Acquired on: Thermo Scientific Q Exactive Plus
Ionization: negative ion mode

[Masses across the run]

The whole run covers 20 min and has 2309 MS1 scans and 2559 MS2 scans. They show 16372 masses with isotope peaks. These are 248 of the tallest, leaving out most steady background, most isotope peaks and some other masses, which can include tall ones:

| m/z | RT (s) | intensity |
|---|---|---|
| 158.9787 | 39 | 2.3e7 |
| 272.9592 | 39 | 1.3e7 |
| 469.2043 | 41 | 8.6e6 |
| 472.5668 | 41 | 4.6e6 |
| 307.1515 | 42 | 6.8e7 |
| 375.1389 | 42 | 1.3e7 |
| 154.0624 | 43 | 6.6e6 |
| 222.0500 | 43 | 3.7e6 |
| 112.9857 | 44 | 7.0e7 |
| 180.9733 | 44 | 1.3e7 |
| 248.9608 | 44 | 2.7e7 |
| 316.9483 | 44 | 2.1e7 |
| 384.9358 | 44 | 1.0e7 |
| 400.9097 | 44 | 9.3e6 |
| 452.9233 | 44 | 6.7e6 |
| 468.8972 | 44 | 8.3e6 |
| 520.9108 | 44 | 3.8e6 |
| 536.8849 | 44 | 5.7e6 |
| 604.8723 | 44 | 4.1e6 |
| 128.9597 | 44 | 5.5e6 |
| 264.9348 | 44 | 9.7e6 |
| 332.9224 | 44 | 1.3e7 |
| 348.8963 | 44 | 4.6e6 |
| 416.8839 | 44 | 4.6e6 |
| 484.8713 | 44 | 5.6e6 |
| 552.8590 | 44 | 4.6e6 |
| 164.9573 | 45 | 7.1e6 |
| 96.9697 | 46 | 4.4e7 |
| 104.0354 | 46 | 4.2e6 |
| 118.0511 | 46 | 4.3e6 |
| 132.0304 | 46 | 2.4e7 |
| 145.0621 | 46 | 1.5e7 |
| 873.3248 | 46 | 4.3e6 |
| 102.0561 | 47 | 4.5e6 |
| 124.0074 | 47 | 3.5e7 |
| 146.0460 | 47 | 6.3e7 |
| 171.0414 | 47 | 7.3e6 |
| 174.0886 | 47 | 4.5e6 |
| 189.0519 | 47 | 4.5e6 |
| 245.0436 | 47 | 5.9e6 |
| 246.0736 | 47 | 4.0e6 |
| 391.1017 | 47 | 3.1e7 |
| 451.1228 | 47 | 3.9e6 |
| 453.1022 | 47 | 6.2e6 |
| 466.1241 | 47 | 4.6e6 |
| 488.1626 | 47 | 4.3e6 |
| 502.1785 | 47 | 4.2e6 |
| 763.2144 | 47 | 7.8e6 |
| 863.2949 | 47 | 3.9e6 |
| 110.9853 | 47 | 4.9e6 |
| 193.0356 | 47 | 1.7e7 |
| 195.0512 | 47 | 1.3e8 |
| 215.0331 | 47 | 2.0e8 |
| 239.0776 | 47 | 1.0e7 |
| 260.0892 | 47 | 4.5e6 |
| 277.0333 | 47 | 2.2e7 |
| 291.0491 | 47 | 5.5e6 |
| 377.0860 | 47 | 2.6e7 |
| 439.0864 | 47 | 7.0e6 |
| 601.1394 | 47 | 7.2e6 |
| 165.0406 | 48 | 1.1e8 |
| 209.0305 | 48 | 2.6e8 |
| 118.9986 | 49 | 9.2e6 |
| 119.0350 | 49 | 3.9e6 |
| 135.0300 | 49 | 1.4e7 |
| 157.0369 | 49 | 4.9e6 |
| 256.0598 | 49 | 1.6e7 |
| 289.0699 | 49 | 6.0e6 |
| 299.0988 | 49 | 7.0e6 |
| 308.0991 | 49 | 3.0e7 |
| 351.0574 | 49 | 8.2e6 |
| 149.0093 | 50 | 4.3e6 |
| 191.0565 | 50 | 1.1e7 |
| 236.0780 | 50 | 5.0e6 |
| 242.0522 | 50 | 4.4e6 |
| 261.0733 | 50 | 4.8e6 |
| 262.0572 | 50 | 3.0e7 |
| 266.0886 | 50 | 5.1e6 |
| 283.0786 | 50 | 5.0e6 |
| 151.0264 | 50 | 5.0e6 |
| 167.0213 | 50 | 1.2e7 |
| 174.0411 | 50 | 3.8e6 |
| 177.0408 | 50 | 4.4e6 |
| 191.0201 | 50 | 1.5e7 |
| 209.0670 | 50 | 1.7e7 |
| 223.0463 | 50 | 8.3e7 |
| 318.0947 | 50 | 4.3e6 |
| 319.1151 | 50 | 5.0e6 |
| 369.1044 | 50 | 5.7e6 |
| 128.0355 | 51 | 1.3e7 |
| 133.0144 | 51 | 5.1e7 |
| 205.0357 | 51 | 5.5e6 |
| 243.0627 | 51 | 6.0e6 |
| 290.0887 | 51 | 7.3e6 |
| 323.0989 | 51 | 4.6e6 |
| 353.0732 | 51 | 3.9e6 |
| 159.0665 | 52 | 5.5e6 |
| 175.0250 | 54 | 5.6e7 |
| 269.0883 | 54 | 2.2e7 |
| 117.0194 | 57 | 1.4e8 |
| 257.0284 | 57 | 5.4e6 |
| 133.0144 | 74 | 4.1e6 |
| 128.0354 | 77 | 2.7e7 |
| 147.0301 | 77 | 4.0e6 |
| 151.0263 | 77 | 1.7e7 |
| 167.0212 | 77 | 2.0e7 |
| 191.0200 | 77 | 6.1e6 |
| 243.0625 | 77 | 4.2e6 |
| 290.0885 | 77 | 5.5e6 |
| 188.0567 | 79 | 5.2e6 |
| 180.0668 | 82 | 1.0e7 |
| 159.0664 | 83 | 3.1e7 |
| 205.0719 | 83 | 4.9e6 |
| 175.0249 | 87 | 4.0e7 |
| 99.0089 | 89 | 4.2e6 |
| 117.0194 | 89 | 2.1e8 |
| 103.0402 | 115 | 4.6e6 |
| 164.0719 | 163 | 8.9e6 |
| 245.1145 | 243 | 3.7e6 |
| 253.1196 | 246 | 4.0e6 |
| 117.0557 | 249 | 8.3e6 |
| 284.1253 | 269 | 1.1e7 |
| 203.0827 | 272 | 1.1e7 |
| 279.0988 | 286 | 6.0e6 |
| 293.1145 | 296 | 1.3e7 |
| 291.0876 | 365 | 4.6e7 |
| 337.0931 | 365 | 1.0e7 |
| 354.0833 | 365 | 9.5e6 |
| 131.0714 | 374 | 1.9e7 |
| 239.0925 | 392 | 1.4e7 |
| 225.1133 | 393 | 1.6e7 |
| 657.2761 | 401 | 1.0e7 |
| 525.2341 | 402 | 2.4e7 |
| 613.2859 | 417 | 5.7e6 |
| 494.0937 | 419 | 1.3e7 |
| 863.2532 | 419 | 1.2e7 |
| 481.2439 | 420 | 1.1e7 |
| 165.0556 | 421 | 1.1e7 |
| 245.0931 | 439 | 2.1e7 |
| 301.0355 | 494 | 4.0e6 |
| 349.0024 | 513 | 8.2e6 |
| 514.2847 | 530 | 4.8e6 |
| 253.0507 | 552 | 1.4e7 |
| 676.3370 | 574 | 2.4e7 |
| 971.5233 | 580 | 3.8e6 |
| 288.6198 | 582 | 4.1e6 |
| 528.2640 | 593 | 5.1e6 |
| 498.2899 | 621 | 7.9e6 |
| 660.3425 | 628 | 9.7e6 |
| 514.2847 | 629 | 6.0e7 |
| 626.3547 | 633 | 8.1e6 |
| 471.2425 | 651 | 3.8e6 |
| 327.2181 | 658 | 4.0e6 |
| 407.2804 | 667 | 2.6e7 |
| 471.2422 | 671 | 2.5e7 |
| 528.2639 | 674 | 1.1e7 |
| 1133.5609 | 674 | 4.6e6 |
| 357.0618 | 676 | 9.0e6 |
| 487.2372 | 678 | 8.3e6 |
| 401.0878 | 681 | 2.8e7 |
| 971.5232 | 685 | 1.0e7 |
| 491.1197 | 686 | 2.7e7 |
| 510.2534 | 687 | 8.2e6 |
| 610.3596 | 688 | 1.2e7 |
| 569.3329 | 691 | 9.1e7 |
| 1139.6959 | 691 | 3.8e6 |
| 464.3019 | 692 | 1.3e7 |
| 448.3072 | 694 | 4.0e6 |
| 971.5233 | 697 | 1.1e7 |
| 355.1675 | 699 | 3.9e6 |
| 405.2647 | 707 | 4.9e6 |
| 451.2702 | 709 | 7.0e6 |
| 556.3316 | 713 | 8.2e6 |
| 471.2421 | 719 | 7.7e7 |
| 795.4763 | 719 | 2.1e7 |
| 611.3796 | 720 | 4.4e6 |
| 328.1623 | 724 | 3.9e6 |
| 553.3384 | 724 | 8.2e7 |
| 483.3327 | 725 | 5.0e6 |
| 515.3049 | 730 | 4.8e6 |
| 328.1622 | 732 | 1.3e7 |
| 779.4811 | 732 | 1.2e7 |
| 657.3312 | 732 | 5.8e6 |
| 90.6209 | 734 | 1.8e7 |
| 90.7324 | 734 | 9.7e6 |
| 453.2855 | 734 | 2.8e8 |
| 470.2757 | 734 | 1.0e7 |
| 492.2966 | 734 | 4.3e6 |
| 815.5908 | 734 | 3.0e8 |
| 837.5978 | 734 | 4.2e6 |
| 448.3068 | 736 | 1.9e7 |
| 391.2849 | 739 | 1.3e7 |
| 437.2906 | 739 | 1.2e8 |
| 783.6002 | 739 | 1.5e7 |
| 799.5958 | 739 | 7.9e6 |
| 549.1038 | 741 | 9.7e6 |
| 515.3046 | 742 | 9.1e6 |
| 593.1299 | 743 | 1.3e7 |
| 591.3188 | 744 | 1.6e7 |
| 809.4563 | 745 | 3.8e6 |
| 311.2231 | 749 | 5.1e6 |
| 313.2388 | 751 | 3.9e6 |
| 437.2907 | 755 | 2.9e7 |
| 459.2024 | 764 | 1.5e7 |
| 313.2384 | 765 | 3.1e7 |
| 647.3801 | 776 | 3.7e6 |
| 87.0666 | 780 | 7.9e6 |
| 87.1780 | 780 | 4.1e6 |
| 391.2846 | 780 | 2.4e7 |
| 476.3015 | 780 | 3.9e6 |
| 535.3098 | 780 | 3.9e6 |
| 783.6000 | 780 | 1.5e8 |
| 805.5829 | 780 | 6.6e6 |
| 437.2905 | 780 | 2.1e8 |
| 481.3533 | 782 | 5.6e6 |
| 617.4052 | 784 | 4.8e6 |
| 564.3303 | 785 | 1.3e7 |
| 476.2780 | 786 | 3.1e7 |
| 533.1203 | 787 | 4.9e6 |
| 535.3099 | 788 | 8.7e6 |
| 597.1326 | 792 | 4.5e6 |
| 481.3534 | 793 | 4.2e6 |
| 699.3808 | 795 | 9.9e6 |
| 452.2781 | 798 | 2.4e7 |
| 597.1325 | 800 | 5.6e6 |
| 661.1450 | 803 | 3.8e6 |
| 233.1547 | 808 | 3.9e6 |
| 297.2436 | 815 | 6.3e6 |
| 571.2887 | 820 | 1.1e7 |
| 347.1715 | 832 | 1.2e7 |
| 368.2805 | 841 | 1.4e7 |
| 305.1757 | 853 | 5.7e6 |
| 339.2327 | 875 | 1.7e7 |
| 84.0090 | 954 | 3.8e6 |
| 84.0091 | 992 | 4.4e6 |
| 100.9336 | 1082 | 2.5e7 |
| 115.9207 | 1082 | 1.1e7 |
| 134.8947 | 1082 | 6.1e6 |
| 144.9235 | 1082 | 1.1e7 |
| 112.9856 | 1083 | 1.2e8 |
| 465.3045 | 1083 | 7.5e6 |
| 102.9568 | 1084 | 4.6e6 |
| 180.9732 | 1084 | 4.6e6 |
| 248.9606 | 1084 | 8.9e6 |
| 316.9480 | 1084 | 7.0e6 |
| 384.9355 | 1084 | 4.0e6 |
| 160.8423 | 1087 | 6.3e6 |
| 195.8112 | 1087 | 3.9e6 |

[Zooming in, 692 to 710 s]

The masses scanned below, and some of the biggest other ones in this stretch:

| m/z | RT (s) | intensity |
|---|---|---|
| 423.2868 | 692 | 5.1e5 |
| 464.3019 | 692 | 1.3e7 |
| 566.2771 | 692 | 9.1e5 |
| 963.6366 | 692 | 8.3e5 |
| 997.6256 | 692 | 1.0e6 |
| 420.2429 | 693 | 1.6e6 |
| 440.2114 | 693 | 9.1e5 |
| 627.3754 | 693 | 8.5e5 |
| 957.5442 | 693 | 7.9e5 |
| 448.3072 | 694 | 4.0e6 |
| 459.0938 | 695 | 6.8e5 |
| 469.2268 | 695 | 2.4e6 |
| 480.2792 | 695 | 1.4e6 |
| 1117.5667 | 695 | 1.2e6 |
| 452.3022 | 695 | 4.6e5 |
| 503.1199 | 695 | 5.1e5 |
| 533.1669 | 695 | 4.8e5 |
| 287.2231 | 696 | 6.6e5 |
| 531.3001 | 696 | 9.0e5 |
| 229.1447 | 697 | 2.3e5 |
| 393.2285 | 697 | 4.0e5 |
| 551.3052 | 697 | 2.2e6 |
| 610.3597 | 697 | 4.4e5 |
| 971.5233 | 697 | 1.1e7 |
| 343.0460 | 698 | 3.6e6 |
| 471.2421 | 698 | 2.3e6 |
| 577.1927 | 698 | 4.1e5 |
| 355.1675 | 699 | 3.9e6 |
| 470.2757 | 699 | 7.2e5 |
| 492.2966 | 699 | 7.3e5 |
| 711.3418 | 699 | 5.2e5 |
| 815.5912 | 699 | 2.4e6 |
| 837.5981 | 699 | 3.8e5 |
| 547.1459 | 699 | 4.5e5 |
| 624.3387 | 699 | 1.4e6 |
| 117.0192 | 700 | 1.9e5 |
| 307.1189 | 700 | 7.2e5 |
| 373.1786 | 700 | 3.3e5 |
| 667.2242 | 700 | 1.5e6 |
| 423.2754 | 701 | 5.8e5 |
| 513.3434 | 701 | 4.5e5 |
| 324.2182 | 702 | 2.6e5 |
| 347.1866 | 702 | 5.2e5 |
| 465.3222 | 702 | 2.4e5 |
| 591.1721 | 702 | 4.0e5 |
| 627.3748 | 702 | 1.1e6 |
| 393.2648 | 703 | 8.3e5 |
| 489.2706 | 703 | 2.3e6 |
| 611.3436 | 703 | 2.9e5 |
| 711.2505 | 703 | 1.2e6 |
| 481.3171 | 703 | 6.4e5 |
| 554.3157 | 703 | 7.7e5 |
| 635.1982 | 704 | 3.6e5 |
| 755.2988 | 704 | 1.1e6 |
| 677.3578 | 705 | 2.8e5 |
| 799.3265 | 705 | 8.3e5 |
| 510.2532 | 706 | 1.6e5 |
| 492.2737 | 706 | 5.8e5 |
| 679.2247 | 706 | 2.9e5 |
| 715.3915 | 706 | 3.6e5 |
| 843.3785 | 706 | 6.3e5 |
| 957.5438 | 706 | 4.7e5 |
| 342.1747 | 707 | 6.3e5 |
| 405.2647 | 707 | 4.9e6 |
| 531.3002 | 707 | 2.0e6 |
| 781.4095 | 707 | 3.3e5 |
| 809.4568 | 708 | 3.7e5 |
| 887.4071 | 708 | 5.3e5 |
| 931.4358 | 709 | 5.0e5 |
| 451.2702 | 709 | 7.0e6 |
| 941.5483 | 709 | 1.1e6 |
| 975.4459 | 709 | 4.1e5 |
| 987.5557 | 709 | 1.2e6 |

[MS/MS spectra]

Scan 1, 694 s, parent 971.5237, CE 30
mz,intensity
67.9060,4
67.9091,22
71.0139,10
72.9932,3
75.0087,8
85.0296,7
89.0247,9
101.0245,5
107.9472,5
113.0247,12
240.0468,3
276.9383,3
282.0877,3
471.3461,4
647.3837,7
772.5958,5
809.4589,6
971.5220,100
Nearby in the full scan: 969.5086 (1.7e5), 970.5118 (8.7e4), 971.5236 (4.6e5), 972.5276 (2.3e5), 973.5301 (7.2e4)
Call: Tentative composition C49H79O19-.
Fragment ions:
  71.0139 C3H3O2-
  72.9932 C2HO3-
  75.0087 C2H3O3-
  85.0296 C4H5O2-
  89.0247 C3H5O3-
  101.0245 C4H5O3-
  113.0247 C5H5O3-
  647.3837 C29H59O15-
  971.5220 C49H79O19- (precursor)

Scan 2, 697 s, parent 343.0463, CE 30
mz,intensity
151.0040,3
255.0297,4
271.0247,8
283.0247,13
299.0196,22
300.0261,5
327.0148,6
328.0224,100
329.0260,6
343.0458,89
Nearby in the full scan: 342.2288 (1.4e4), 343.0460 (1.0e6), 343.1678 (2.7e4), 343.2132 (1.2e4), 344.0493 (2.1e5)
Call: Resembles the [M-H]- spectrum of 3-O-methylquercetin (COc1c(-c2ccc(O)c(O)c2)oc2cc(O)cc(O)c2c1=O, m/z 315.0510); the precursor differs by +CO. So [M-H]- of C17H12O8. The link is tentative.

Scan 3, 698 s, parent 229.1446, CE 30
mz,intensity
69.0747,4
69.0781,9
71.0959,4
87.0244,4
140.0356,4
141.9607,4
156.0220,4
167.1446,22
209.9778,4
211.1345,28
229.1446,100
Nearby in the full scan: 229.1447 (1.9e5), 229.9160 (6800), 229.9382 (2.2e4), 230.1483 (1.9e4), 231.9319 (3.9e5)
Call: Ion C12H21O4-, likely [M-H]- of C12H22O4; structure open. A better scan would help confirm this.
Fragment ions:
  167.1446 C11H19O- (CH2O3 lost)
  211.1345 C12H19O3- (H2O lost)
  229.1446 C12H21O4- (precursor)

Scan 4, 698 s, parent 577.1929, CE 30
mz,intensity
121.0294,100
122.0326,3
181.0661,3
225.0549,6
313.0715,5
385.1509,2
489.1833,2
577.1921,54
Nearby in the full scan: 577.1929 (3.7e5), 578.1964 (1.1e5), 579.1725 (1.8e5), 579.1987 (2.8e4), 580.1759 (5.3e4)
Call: Tentative composition C28H33O13-.
Fragment ions:
  121.0294 C7H5O2-
  225.0549 C14H9O3-
  313.0715 C17H13O6-
  577.1921 C28H33O13- (precursor)

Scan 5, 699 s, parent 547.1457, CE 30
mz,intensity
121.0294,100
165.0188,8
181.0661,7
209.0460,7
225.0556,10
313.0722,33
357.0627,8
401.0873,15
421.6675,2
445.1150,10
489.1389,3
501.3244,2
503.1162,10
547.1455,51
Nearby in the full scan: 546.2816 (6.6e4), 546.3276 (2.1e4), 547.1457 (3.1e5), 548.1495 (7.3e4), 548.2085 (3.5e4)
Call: Ion C26H27O13-, likely [M-H]- of C26H28O13; structure open.
Fragment ions:
  121.0294 C7H5O2-
  165.0188 C8H5O4-
  181.0661 C13H9O-
  209.0460 C10H9O5-
  225.0556 C14H9O3-
  313.0722 C17H13O6-
  401.0873 C20H17O9- (C6H10O4 lost)
  445.1150 C22H21O10- (C4H6O3 lost)
  547.1455 C26H27O13- (precursor)

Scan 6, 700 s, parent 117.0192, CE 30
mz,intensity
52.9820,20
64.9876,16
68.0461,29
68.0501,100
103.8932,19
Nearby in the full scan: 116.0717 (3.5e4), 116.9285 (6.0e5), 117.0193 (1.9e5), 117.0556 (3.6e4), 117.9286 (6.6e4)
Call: Tentative composition C4H5O4-. Some main peaks are unassigned, so the spectrum may be mixed. The spectrum may be mixed.

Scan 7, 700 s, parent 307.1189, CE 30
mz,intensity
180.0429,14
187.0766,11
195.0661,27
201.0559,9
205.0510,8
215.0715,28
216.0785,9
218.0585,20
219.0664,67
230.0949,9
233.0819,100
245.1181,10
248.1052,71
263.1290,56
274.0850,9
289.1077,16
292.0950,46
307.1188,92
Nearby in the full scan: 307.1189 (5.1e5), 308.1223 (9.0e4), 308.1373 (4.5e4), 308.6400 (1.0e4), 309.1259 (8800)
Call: Ion formula C16H19O6-; adduct and structure open.
Fragment ions:
  180.0429 C9H8O4-•
  187.0766 C12H11O2- (C4H8O4 lost)
  195.0661 C10H11O4- (C6H8O2 lost)
  201.0559 C12H9O3- (C4H10O3 lost)
  205.0510 C11H9O4- (C5H10O2 lost)
  215.0715 C13H11O3- (C3H8O3 lost)
  218.0585 C12H10O4-•
  219.0664 C12H11O4- (C4H8O2 lost)
  233.0819 C13H13O4- (C3H6O2 lost)
  245.1181 C15H17O3- (CH2O3 lost)
  248.1052 C14H16O4-•
  263.1290 C15H19O4- (CO2 lost)
  289.1077 C16H17O5- (H2O lost)
  292.0950 C15H16O6-•
  307.1188 C16H19O6- (precursor)

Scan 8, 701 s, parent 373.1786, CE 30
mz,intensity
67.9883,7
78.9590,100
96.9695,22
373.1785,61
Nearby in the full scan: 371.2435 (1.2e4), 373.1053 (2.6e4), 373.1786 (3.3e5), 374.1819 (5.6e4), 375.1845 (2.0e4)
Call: Tentative composition C18H30O6P-.
Fragment ions:
  78.9590 O3P-
  96.9695 H2O4P-
  373.1785 C18H30O6P- (precursor)

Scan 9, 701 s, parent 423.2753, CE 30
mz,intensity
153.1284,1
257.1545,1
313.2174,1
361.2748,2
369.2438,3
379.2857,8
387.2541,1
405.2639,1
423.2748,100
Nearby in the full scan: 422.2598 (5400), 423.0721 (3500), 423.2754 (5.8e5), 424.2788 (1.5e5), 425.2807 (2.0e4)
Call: Ion formula C24H39O6-; adduct and structure open. Likely class: Steroids and steroid derivatives.
Fragment ions:
  153.1284 C10H17O-
  313.2174 C21H29O2-
  361.2748 C23H37O3- (CH2O3 lost)
  369.2438 C24H33O3- (3 H2O lost)
  379.2857 C23H39O4- (CO2 lost)
  387.2541 C24H35O4- (2 H2O lost)
  405.2639 C24H37O5- (H2O lost)
  423.2748 C24H39O6- (precursor)

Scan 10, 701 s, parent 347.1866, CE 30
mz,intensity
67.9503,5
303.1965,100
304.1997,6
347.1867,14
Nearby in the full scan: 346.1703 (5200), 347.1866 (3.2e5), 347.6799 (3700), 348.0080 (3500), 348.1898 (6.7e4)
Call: Ion C20H27O5-, likely [M-H]- of C20H28O5; structure open.
Fragment ions:
  303.1965 C19H27O3- (CO2 lost)
  347.1867 C20H27O5- (precursor)

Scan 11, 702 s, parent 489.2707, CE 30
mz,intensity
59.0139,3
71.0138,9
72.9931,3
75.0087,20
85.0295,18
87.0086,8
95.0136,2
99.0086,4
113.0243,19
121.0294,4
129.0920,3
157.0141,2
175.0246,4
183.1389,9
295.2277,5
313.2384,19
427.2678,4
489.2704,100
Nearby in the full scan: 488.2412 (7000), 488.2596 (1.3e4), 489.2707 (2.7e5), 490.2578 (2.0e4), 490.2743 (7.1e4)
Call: Ion C24H41O10-, likely [M-H]- of C24H42O10; structure open. Likely class: Fatty Acyls.
Fragment ions:
  59.0139 C2H3O2-
  71.0138 C3H3O2-
  72.9931 C2HO3-
  75.0087 C2H3O3-
  85.0295 C4H5O2-
  87.0086 C3H3O3-
  95.0136 C5H3O2-
  99.0086 C4H3O3-
  113.0243 C5H5O3-
  121.0294 C7H5O2-
  129.0920 C7H13O2-
  157.0141 C6H5O5-
  175.0246 C6H7O6-
  183.1389 C11H19O2-
  295.2277 C18H31O3- (C6H10O7 lost)
  313.2384 C18H33O4- (C6H8O6 lost)
  489.2704 C24H41O10- (precursor)
Candidates for C24H42O10 [M-H]-, with the chance of each:
  0.11 9-Hydroxy-10-O-glucuronoside-12Z-octadecenoate, CCCCCC=CCC(OC1OC(C(=O)O)C(O)C(O)C1O)C(O)CCCCCCCC(=O)O
  0.08 12-Hydroxy-13-O-glucuronoside-octadec-9Z-enoate, CCCCCC(O)C(CC=CCCCCCCCC(=O)O)OC1OC(C(=O)O)C(O)C(O)C1O
  0.07 10-Hydroxy-octadec-12Z-enoate-9-glucuronide, CCCCCC=CCC(O)C(CCCCCCCC(=O)O)OC1OC(C(=O)O)C(O)C(O)C1O
  0.03 12-O-Glucuronoside-13-hydroxyoctadec-9Z-enoate, CCCCCC(OC1OC(C(=O)O)C(O)C(O)C1O)C(O)CC=CCCCCCCCC(=O)O
  0.71 none of these

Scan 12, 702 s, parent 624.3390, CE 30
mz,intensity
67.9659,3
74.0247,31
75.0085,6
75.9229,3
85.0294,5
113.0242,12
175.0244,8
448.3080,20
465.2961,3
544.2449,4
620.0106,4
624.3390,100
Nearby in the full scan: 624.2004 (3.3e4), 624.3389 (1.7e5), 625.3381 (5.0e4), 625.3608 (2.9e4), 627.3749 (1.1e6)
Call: Ion formula C32H50NO11-; adduct and structure open.
Fragment ions:
  74.0247 C2H4NO2-
  75.0085 C2H3O3-
  85.0294 C4H5O2-
  113.0242 C5H5O3-
  175.0244 C6H7O6-
  448.3080 C26H42NO5- (C6H8O6 lost)
  624.3390 C32H50NO11- (precursor)

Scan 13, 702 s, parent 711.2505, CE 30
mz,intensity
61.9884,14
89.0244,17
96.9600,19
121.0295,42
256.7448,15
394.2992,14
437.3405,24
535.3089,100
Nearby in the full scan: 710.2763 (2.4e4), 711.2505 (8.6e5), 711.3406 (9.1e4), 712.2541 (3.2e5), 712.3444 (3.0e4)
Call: Tentative composition C33H43O17-. A better scan would help confirm this. Some main peaks are unassigned, so the spectrum may be mixed.

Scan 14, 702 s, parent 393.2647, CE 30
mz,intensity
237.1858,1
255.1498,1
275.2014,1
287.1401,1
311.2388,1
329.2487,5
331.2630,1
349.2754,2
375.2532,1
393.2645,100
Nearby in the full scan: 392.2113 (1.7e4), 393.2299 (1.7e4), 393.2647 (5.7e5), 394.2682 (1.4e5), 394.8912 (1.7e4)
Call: [M-H]- of C23H38O5; probably Norcholic acid, CC(CC(=O)O)C1CCC2C3C(O)CC4CC(O)CCC4(C)C3CC(O)C12C or a near isomer.
Fragment ions:
  237.1858 C15H25O2- (C8H12O3 lost)
  275.2014 C18H27O2- (C5H10O3 lost)
  311.2388 C22H31O-
  329.2487 C22H33O2- (CH2O2 + H2O lost)
  349.2754 C22H37O3- (CO2 lost)
  375.2532 C23H35O4- (H2O lost)
  393.2645 C23H37O5- (precursor)
Candidates for C23H38O5 [M-H]-, with the chance of each:
  0.14 Norcholic acid, CC(CC(=O)O)C1CCC2C3C(O)CC4CC(O)CCC4(C)C3CC(O)C12C
  0.08 CC(CCC(=O)O)C1CCC2C3C(O)CC4CC(O)CCC4C3CC(O)C12C
  0.08 CC(CCC(=O)O)C1CCC2C1C(O)CC1C2C(O)CC2CC(O)CCC21C
  0.07 Noravicholic acid, CC(CC(=O)O)C1C(O)CC2C3C(O)CC4CC(O)CCC4(C)C3CCC21C
  0.05 CC12CCC(O)CC1CC(O)C1C2CC(O)C2(C)C(CCCC(=O)O)CCC12
  0.58 none of these

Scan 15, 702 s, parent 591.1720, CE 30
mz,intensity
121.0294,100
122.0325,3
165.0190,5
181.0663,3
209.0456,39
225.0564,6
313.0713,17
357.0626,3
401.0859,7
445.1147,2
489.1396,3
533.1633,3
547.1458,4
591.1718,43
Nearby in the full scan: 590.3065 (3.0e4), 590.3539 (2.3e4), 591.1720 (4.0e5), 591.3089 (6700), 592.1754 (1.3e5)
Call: Ion C28H31O14-, likely [M-H]- of C28H32O14; structure open.
Fragment ions:
  121.0294 C7H5O2-
  165.0190 C8H5O4-
  209.0456 C10H9O5-
  225.0564 C14H9O3-
  313.0713 C17H13O6-
  591.1718 C28H31O14- (precursor)

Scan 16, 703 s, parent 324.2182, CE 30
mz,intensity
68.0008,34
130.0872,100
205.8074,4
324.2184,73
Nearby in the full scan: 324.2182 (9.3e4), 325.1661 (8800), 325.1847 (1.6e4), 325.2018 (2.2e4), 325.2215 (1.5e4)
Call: Tentative composition C18H30NO4-.
Fragment ions:
  130.0872 C6H12NO2- (C12H18O2 lost)
  324.2184 C18H30NO4- (precursor)
Candidates for C18H31NO4 [M-H]-, with the chance of each:
  0.07 N-<9,10-dihydrojasmonoyl>-(S)-isoleucine, CCCCCC1C(=O)CCC1CC(=O)NC(C(=O)O)C(C)CC
  0.04 N-[[3-Hydroxy-2-(2-pentenyl)cyclopentyl]acetyl]isoleucine, CCC=CCC1C(O)CCC1CC(=O)NC(C(=O)O)C(C)CC
  0.89 none of these

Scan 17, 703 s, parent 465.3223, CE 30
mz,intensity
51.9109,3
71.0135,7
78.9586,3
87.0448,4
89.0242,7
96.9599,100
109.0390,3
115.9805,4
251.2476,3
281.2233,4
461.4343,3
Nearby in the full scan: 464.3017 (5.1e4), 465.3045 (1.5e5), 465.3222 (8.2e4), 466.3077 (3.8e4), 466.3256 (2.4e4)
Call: Tentative composition C27H45O6-. A better scan would help confirm this. The spectrum may be mixed.

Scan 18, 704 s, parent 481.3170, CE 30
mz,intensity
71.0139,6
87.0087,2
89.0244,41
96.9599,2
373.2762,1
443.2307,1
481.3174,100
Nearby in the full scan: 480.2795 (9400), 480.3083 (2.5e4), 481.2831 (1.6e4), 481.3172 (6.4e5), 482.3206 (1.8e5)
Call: Tentative composition C27H45O7-.
Fragment ions:
  71.0139 C3H3O2-
  89.0244 C3H5O3-
  481.3174 C27H45O7- (precursor)

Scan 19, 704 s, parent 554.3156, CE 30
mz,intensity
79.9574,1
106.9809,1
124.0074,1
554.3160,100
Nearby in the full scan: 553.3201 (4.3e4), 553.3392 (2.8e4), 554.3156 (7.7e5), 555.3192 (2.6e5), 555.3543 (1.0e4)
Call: Ion C29H48NO7S-, likely [M-H]- of C29H49NO7S; structure open.
Fragment ions:
  106.9809 C2H3O3S-
  124.0074 C2H6NO3S-
  554.3160 C29H48NO7S- (precursor)

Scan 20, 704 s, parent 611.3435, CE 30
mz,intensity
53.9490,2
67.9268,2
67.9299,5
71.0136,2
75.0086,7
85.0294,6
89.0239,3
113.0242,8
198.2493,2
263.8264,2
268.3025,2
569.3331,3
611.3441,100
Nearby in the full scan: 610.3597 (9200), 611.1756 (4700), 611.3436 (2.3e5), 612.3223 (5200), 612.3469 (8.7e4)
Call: Precursor loses C2H2O to 569.3331. Candidate ion formulas, none certain: C32H51O11-, score 0.76. The first would be C32H52O11 as [M-H]-. Assuming C32H51O11-: peaks explained: 569.3331 C30H49O10-, 113.0242 C5H5O3-, 89.0239 C3H5O3-, 85.0294 C4H5O2-, 75.0086 C2H3O3-, 71.0136 C3H3O2-. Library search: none.

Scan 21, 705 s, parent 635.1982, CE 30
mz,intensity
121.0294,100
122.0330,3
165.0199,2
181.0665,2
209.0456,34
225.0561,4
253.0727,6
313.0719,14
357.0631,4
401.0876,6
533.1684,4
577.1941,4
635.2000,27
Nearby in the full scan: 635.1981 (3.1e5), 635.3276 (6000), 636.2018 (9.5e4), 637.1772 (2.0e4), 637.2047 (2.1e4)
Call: Ion C30H35O15-, likely [M-H]- of C30H36O15; structure open.
Fragment ions:
  121.0294 C7H5O2-
  209.0456 C10H9O5-
  225.0561 C14H9O3-
  313.0719 C17H13O6-
  401.0876 C20H17O9-
  635.2000 C30H35O15- (precursor)

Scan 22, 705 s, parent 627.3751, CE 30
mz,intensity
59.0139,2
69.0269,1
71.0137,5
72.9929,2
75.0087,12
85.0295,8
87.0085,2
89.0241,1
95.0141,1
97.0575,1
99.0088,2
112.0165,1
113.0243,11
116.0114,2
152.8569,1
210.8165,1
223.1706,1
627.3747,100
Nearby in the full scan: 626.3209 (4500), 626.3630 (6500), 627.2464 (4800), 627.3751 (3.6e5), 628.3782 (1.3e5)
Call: Ion C33H55O11-, likely [M-H]- of C33H56O11; structure open.
Fragment ions:
  59.0139 C2H3O2-
  71.0137 C3H3O2-
  72.9929 C2HO3-
  75.0087 C2H3O3-
  85.0295 C4H5O2-
  87.0085 C3H3O3-
  89.0241 C3H5O3-
  95.0141 C5H3O2-
  99.0088 C4H3O3-
  112.0165 C5H4O3-•
  113.0243 C5H5O3-
  223.1706 C14H23O2-
  627.3747 C33H55O11- (precursor)

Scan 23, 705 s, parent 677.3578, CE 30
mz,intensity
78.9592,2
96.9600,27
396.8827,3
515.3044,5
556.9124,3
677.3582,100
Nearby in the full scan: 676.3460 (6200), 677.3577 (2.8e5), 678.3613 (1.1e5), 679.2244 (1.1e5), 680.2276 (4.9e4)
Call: Ion C33H57O12S-, likely [M-H]- of C33H58O12S; structure open.
Fragment ions:
  96.9600 HO4S-
  515.3044 C27H47O7S- (C6H10O5 lost)
  677.3582 C33H57O12S- (precursor)
Candidates for C33H58O12S [M-H]-, with the chance of each:
  0.27 COC1C(OS(=O)(=O)O)COC(OC(CCC(C)C2CC(O)C3C2(C)CCC2C4(C)CCC(O)CC4C(O)CC23O)C(C)C)C1O
  0.09 COC1C(COS(=O)(=O)O)OC(OC(CCC(C)C2CC(O)C3C2(C)CCC2C4(C)CCC(O)CC4C(O)CC23O)C(C)C)C1O
  0.05 CC(C)CCCC(CO)C1CCC2C3CC(O)C4CC(OS(=O)(=O)O)CCC4(C)C3CC(OC3OC(CO)C(O)C(O)C3O)C12C
  0.59 none of these

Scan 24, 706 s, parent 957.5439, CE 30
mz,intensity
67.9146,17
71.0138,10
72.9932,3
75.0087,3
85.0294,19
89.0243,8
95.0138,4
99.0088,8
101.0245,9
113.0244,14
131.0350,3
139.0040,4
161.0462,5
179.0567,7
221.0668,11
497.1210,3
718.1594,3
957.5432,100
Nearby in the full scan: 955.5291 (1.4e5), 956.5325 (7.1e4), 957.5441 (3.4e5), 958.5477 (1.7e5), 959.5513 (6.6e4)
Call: Ion C49H81O18-, likely [M-H]- of C49H82O18; structure open.
Fragment ions:
  71.0138 C3H3O2-
  72.9932 C2HO3-
  75.0087 C2H3O3-
  85.0294 C4H5O2-
  89.0243 C3H5O3-
  95.0138 C5H3O2-
  99.0088 C4H3O3-
  101.0245 C4H5O3-
  113.0244 C5H5O3-
  131.0350 C5H7O4-
  161.0462 C6H9O5-
  179.0567 C6H11O6-
  221.0668 C8H13O7-
  957.5432 C49H81O18- (precursor)
Candidates for C49H82O18 [M-H]-, with the chance of each:
  0.15 CC1CC2(C)C(CC=C3C4CC(C)(C)CCC4(C)C(OC4OC(CO)C(O)C(O)C4O)CC32C)C2(C)CCC(OC3OC(CO)C(O)C(O)C3OC3OC(CO)C(O)C(O)C3O)C(C)(CO)C12
  0.04 COC1C=C2C3CC(C)(C)CCC3(CO)C(O)CC2(C)C2(C)CCC3C(C)(C)C(OC4OC(COC5OC(CO)C(O)C(O)C5O)C(OC5OC(C)C(O)C(O)C5O)C(O)C4O)CCC3(C)C12
  0.81 none of these

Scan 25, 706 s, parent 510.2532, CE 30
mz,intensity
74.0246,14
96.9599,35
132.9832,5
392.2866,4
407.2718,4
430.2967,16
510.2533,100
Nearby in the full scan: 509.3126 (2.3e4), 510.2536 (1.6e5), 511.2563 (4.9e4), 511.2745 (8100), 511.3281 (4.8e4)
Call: Likely CC(CCC(=O)NCC(=O)O)C1CCC2C3CC=C4CC(OS(=O)(=O)O)CCC4(C)C3CCC12C (C26H41NO7S, [M-H]-).
Fragment ions:
  74.0246 C2H4NO2- glycinate
  96.9599 HO4S- hydrogen sulfate
  430.2967 C26H40NO4- (SO3 lost)
  510.2533 C26H40NO7S- (precursor)
Candidates for C26H41NO7S [M-H]-, with the chance of each:
  0.74 CC(CCC(=O)NCC(=O)O)C1CCC2C3CC=C4CC(OS(=O)(=O)O)CCC4(C)C3CCC12C
  0.26 none of these

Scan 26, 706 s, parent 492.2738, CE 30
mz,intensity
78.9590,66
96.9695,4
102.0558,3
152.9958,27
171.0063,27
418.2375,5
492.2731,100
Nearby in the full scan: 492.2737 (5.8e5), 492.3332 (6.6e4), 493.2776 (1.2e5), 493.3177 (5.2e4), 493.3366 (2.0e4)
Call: Ion C23H43NO8P-, likely [M-H]- of C23H44NO8P; structure open.
Fragment ions:
  78.9590 O3P-
  96.9695 H2O4P-
  102.0558 C4H8NO2-
  152.9958 C3H6O5P-
  171.0063 C3H8O6P-
  492.2731 C23H43NO8P- (precursor)

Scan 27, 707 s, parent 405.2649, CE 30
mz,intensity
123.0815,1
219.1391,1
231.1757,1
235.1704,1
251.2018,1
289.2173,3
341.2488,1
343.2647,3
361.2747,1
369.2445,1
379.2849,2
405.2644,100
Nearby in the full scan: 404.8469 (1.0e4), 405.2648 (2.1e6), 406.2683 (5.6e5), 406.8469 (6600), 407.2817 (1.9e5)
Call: [M-H]- of C24H38O5; probably 7-Ketodeoxycholic acid, CC(CCC(=O)O)C1CCC2C3C(=O)CC4CC(O)CCC4(C)C3CC(O)C12C or a near isomer.
Fragment ions:
  123.0815 C8H11O-
  219.1391 C14H19O2- (C10H18O3 lost)
  231.1757 C16H23O- (C8H14O4 lost)
  235.1704 C15H23O2- (C9H14O3 lost)
  251.2018 C16H27O2- (C8H10O3 lost)
  289.2173 C19H29O2- (C5H8O3 lost)
  341.2488 C23H33O2- (CH2O2 + H2O lost)
  343.2647 C23H35O2- (CH2O3 lost)
  361.2747 C23H37O3- (CO2 lost)
  405.2644 C24H37O5- (precursor)
Candidates for C24H38O5 [M-H]-, with the chance of each:
  0.34 7-Ketodeoxycholic acid, CC(CCC(=O)O)C1CCC2C3C(=O)CC4CC(O)CCC4(C)C3CC(O)C12C
  0.66 none of these

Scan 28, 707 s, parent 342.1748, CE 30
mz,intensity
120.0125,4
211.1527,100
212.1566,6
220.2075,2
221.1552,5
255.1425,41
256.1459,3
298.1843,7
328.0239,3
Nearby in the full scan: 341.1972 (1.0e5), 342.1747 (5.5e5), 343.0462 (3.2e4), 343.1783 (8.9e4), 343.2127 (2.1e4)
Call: Ion C17H28NO4S-, likely [M-H]- of C17H29NO4S; structure open.
Fragment ions:
  120.0125 C3H6NO2S-
  211.1527 C13H23S- (C4H5NO4 lost)
  221.1552 C14H21O2- (C3H7NO2S lost)
  255.1425 C14H23O2S- (C3H5NO2 lost)
  298.1843 C16H28NO2S- (CO2 lost)

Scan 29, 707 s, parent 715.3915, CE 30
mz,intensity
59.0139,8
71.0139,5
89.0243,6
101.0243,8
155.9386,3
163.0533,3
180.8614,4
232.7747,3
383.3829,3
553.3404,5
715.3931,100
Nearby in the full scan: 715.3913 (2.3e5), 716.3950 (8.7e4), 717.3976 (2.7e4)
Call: Ion C36H59O14-, likely [M-H]- of C36H60O14; structure open.
Fragment ions:
  59.0139 C2H3O2-
  71.0139 C3H3O2-
  89.0243 C3H5O3-
  101.0243 C4H5O3-
  715.3931 C36H59O14- (precursor)

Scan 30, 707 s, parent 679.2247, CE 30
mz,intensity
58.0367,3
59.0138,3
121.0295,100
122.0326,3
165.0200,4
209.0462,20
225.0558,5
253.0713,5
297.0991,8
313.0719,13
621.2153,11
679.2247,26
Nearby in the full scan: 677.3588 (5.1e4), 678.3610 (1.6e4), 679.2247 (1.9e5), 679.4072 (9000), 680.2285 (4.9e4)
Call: Ion C32H39O16-, likely [M-H]- of C32H40O16; structure open.
Fragment ions:
  121.0295 C7H5O2-
  209.0462 C10H9O5-
  225.0558 C14H9O3-
  253.0713 C12H13O6-
  313.0719 C17H13O6-
  679.2247 C32H39O16- (precursor)

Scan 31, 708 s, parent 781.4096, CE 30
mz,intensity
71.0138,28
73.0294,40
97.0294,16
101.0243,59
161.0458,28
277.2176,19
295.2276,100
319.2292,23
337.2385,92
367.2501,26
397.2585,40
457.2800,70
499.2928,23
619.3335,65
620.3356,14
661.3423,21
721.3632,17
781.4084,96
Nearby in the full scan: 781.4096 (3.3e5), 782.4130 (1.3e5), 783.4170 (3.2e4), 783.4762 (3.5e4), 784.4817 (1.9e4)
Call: No formula scored well. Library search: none.

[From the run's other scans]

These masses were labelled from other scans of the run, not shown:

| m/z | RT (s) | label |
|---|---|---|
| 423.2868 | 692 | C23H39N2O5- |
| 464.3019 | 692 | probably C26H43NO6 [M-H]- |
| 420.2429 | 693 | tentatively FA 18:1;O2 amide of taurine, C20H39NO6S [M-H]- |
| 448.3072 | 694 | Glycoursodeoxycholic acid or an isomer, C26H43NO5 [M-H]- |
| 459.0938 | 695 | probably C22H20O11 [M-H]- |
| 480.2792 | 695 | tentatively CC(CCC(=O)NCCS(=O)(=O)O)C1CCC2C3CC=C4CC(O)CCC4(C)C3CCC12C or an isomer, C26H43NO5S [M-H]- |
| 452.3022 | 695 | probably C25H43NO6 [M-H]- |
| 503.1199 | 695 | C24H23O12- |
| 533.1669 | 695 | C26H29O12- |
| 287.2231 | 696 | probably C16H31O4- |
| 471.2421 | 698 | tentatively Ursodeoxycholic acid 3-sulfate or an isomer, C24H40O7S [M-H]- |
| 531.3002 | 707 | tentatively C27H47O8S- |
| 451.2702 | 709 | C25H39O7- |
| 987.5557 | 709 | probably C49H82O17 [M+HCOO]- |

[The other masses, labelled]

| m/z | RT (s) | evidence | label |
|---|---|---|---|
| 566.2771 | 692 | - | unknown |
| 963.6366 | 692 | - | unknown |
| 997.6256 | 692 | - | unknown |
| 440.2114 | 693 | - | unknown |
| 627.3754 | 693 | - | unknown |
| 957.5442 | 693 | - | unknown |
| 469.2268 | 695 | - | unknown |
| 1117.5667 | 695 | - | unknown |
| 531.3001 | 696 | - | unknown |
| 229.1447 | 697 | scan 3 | probably C12H22O4 [M-H]- |
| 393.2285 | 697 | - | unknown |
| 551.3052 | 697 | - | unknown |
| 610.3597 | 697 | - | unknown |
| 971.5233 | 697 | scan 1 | tentatively C49H79O19- |
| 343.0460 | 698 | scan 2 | probably C17H12O8 [M-H]- |
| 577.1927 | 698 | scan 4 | tentatively C28H33O13- |
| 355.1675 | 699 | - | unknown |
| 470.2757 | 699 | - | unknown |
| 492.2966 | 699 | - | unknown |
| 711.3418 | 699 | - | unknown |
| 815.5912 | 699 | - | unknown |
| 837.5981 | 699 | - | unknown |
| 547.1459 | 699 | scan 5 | probably C26H28O13 [M-H]- |
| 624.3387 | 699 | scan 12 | C32H50NO11- |
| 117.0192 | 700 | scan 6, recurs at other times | tentatively C4H5O4- (the spectrum may be mixed) (perhaps background, or a peak's tail) |
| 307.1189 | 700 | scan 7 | C16H19O6- |
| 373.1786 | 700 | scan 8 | tentatively C18H30O6P- |
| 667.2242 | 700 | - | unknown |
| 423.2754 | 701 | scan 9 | C24H39O6- |
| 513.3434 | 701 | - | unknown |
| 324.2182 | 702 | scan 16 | tentatively C18H30NO4- |
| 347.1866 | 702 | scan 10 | probably C20H28O5 [M-H]- |
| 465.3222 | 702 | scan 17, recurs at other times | tentatively C27H45O6- (the spectrum may be mixed) (perhaps background, or a peak's tail) |
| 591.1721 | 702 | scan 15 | probably C28H32O14 [M-H]- |
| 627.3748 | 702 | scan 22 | probably C33H56O11 [M-H]- |
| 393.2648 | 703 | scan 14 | likely Norcholic acid or an isomer, C23H38O5 [M-H]- |
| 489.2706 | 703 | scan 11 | probably C24H42O10 [M-H]- |
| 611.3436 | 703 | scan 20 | unknown |
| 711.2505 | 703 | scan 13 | tentatively C33H43O17- (the spectrum may be mixed) |
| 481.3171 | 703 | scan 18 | tentatively C27H45O7- |
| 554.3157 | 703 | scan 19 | probably C29H49NO7S [M-H]- |
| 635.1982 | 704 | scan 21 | probably C30H36O15 [M-H]- |
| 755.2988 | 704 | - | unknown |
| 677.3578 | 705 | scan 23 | probably C33H58O12S [M-H]- |
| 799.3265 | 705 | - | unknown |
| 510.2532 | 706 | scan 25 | likely CC(CCC(=O)NCC(=O)O)C1CCC2C3CC=C4CC(OS(=O)(=O)O)CCC4(C)C3CCC12C, C26H41NO7S [M-H]- |
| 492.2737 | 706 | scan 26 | probably C23H44NO8P [M-H]- |
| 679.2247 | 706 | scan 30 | probably C32H40O16 [M-H]- |
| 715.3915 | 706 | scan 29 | probably C36H60O14 [M-H]- |
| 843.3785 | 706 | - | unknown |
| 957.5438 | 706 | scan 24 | probably C49H82O18 [M-H]- |
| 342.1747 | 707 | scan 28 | probably C17H29NO4S [M-H]- |
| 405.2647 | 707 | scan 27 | likely 7-Ketodeoxycholic acid or an isomer, C24H38O5 [M-H]- |
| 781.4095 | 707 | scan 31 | unknown |
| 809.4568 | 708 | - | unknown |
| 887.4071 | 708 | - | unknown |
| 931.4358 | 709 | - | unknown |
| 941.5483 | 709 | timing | probably [M-H]- of the molecule that gives 987.5557 (C49H82O17) |
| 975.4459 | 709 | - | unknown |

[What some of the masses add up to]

- At 709 s, 2 masses probably come from one molecule, C49H82O17: 987.5557 [M+HCOO]- and 941.5483 [M-H]-.